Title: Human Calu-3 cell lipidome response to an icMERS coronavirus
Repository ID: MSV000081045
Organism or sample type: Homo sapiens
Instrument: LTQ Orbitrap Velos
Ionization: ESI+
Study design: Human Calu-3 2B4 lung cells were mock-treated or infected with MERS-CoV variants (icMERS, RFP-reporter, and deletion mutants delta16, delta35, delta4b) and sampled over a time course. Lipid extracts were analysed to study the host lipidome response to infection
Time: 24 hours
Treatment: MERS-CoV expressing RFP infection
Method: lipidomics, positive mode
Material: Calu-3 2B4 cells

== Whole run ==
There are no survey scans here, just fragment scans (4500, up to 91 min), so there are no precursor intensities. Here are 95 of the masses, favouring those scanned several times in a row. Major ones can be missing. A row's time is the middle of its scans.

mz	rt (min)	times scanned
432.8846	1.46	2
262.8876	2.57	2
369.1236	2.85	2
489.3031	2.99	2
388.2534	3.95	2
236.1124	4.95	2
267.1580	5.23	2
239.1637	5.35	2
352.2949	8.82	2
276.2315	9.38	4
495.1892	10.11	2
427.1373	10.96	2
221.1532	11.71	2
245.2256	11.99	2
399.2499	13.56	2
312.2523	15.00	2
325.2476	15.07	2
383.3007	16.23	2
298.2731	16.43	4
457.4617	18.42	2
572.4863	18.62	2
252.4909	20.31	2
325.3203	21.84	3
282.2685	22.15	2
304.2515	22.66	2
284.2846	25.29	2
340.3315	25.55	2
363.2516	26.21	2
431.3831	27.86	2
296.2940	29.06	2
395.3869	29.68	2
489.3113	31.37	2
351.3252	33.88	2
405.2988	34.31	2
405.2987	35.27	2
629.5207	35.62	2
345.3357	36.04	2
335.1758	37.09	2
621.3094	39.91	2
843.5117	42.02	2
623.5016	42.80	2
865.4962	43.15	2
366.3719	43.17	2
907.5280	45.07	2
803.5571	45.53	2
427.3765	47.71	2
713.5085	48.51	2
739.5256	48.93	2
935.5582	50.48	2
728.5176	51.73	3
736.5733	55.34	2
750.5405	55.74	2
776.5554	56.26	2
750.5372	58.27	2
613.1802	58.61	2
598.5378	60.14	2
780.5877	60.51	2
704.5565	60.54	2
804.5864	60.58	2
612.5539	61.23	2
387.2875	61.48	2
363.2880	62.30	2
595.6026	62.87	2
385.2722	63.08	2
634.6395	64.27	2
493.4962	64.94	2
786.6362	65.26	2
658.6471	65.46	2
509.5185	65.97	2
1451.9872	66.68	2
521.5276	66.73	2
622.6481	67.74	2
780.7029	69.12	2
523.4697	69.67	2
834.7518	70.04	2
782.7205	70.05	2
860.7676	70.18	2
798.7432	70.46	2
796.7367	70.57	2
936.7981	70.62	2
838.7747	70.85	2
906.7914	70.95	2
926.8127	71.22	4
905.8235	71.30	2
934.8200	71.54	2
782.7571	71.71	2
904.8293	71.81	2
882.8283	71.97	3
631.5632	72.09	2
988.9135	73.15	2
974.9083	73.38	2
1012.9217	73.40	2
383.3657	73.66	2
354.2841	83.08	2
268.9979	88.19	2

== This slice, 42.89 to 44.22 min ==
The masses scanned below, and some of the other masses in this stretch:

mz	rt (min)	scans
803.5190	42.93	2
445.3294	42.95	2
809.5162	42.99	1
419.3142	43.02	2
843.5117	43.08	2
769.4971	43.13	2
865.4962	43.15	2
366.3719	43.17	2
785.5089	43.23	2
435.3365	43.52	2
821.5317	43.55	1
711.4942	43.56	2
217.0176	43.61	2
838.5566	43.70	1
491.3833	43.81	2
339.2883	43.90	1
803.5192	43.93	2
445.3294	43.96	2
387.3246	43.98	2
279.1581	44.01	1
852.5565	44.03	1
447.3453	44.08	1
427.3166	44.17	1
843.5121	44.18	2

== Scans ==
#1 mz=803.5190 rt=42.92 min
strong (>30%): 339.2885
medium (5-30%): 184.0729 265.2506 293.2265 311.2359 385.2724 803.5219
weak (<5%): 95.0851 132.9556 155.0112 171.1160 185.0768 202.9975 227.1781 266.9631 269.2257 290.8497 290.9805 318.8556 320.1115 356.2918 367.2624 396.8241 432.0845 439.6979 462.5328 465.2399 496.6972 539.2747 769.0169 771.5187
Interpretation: Ion formula probably C46H76O9P+. A better scan would help confirm this. Confidence 0.67.

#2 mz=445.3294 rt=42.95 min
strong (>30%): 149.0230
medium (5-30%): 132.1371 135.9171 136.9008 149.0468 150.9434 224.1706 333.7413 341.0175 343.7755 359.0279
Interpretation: Likely siloxane background ion. Confidence 0.95.

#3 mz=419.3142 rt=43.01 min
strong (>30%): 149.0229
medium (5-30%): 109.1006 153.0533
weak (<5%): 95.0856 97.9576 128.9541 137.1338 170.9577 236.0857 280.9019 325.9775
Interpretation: The ion is C26H43O4+. Confidence 0.97. Class: Benzene and substituted derivatives. A better scan would help confirm this.
Chance of each structure for C26H42O4 [M+H]+:
  Diisononyl phthalate, CC(C)CCCCCCOC(=O)c1ccccc1C(=O)OCCCCCCC(C)C: 0.27
  Octyl decyl phthalate, CCCCCCCCCCOC(=O)c1ccccc1C(=O)OCCCCCCCC: 0.06
  1-O-dodecyl 2-O-(4-methylpentyl) benzene-1,2-dicarboxylate, CCCCCCCCCCCCOC(=O)c1ccccc1C(=O)OCCCC(C)C: 0.04
  Dinonyl phthalate, CCCCCCCCCOC(=O)c1ccccc1C(=O)OCCCCCCCCC: 0.04
  2-O-butan-2-yl 1-O-tetradecyl benzene-1,2-dicarboxylate, CCCCCCCCCCCCCCOC(=O)c1ccccc1C(=O)OC(C)CC: 0.03
  something else: 0.56

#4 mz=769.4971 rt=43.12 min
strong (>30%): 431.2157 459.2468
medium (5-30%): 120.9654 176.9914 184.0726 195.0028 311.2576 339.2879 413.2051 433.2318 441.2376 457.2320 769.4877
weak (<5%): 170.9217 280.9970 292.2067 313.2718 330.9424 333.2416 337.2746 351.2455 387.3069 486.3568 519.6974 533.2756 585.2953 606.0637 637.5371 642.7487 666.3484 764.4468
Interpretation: Fragments: 459.2468 C21H41NaO7P+, 433.2318 C19H39NaO7P+, 431.2157 C19H37NaO7P+, 413.2051 C19H35NaO6P+, 339.2879 C21H39O3+, 311.2576 C19H35O3+. Ion formula probably C40H75NaO10P+. Confidence 0.69. Class: Glycerophospholipids.

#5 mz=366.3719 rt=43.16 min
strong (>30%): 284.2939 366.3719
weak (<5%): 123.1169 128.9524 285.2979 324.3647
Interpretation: [M+H]+ of C24H47NO; a weak lead is N-cyclohexyloctadecanamide, CCCCCCCCCCCCCCCCCC(=O)NC1CCCCC1 or something close to it. Confidence 0.50.
Chance of each structure for C24H47NO [M+H]+:
  N-cyclohexyloctadecanamide, CCCCCCCCCCCCCCCCCC(=O)NC1CCCCC1: 0.38
  something else: 0.62

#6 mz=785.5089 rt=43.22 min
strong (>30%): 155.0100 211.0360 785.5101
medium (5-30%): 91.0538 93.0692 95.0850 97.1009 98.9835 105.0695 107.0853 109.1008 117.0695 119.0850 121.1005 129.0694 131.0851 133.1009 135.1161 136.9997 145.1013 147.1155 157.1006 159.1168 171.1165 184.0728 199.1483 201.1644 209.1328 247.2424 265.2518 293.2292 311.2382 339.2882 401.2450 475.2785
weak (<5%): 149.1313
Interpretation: Small ions: 131.0851 C10H11+, 121.1005 C9H13+, 95.0850 C7H11+, 93.0692 C7H9+, 91.0538 C7H7+.

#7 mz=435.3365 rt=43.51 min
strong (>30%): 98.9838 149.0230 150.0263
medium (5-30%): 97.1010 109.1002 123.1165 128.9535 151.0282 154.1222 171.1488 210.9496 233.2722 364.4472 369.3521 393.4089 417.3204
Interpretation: Small ions: 171.1488 C9H19N2O+, 154.1222 C9H16NO+, 123.1165 C9H15+, 109.1002 C8H13+, 97.1010 C7H13+.

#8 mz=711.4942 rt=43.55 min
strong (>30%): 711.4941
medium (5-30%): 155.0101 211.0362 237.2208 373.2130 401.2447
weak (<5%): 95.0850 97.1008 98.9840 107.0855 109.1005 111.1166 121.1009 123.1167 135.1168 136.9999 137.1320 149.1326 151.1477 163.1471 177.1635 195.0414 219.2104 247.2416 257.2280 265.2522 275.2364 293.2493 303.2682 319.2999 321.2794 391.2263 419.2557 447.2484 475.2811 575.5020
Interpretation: Candidate ion formulas, none certain: C40H72O8P+ 0.63. Top candidate: [M+H]+ of C40H71O8P. If C40H72O8P+: assigned ions: 401.2447 C21H38O5P+, 373.2130 C19H34O5P+, 237.2208 C16H29O+, 211.0362 C6H12O6P+, 155.0101 C3H8O5P+, 135.1168 C10H15+.

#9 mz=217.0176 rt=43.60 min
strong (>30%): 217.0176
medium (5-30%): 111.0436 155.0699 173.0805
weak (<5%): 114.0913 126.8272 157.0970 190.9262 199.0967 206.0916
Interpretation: Small ions: 111.0436 C6H7O2+.

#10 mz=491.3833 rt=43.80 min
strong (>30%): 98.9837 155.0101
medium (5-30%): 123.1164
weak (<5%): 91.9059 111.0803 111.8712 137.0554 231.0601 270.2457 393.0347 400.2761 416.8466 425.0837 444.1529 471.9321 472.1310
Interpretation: Ion formula probably C29H51N2O4+. A better scan would help confirm this.

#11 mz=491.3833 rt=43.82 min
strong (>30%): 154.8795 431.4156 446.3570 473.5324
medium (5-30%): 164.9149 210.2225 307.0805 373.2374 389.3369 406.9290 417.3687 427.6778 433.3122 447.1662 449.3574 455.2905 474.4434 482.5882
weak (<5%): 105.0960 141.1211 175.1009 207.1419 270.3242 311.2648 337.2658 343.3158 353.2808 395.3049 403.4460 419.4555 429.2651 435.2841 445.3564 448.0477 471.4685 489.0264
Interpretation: Ion formula probably C29H51N2O4+. A better scan would help confirm this. Much of the strong signal is not assigned to this ion.

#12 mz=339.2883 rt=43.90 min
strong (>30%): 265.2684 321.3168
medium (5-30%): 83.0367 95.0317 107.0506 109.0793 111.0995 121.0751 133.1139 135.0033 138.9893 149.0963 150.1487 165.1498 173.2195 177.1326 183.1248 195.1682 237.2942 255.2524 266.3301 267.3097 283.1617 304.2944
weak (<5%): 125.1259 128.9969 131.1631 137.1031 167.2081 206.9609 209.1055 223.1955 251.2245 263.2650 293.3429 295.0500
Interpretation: The ion is C21H39O3+. A better scan would help confirm this.

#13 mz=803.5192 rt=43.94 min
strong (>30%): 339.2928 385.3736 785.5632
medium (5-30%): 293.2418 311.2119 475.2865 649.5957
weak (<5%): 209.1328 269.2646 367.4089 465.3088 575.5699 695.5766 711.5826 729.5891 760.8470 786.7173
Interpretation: Ion formula probably C46H76O9P+. Much of the strong signal is not assigned to this ion.

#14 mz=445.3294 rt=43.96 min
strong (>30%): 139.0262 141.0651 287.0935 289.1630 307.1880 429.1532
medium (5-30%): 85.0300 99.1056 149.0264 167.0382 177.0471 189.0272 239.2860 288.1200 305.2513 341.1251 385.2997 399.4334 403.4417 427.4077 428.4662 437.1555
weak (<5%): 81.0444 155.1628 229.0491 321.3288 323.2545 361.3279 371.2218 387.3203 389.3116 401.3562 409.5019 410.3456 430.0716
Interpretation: Ion formula probably C28H45O4+. A better scan would help confirm this. Much of the strong signal is not assigned to this ion.

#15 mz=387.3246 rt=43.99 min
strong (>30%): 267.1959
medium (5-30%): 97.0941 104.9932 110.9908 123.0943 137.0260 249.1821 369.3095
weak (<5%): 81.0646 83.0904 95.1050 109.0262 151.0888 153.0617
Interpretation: The ion is C26H43O2+. A better scan would help confirm this. Much of the strong signal is not assigned to this ion.

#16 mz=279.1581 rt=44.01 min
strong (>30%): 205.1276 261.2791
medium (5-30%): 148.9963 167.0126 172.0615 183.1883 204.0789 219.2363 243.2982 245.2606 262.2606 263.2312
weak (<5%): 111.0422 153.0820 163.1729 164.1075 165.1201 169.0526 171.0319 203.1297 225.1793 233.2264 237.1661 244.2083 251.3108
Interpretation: Ion formula probably C16H23O4+. Much of the strong signal is not assigned to this ion.

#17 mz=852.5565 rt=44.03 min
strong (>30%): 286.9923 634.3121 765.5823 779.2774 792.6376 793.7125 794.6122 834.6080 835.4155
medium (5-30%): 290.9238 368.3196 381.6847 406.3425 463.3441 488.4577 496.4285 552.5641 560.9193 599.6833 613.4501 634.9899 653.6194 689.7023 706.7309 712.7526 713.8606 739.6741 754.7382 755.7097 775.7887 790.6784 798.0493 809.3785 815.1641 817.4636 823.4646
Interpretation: Ion formula probably C43H83NO13P+. Another ion of the same compound would help confirm this. Much of the strong signal is not assigned to this ion.

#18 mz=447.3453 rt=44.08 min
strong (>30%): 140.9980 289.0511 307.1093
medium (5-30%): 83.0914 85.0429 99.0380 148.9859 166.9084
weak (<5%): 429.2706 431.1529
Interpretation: Ion formula probably C28H47O4+. A better scan would help confirm this. Much of the strong signal is not assigned to this ion.

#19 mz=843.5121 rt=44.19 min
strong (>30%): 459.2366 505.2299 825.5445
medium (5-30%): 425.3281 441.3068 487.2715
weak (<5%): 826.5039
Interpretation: The ion is C46H77NaO10P+. A better scan would help confirm this.

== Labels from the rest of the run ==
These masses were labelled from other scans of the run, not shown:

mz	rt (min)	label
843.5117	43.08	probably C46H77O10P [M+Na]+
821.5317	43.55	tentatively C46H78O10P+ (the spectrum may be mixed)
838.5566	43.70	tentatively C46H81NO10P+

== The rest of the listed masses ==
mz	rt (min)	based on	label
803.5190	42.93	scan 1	tentatively C46H76O9P+
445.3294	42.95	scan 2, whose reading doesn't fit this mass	unlabelled
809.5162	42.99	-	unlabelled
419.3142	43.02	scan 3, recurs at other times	probably C26H43O4+ (perhaps background, or a peak's tail)
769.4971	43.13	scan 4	tentatively C40H75NaO10P+
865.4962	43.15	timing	probably [M+2Na-H]+ of the molecule that gives 843.5117 (C46H77O10P)
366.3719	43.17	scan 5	tentatively N-cyclohexyloctadecanamide or an isomer, C24H47NO [M+H]+, usually a lab contaminant
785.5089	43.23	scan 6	unlabelled
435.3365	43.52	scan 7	unlabelled
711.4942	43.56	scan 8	unlabelled
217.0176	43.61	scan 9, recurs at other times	unlabelled (perhaps background, or a peak's tail)
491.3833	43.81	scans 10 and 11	tentatively C29H51N2O4+
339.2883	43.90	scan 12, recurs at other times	probably C21H39O3+ (perhaps background, or a peak's tail)
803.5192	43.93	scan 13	tentatively C46H76O9P+ (the spectrum may be mixed)
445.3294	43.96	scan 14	tentatively C28H45O4+ (the spectrum may be mixed)
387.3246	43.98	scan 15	probably C26H43O2+ (the spectrum may be mixed)
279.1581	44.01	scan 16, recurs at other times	tentatively C16H23O4+ (the spectrum may be mixed) (perhaps background, or a peak's tail)
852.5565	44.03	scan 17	tentatively C43H83NO13P+ (the spectrum may be mixed)
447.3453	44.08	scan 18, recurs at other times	tentatively C28H47O4+ (the spectrum may be mixed) (perhaps background, or a peak's tail)
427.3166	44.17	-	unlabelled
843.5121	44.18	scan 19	probably C46H77NaO10P+

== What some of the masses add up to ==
- At 43.08 min, 2 masses probably come from one molecule, C46H77O10P: 843.5117 [M+Na]+ and 865.4962 [M+2Na-H]+.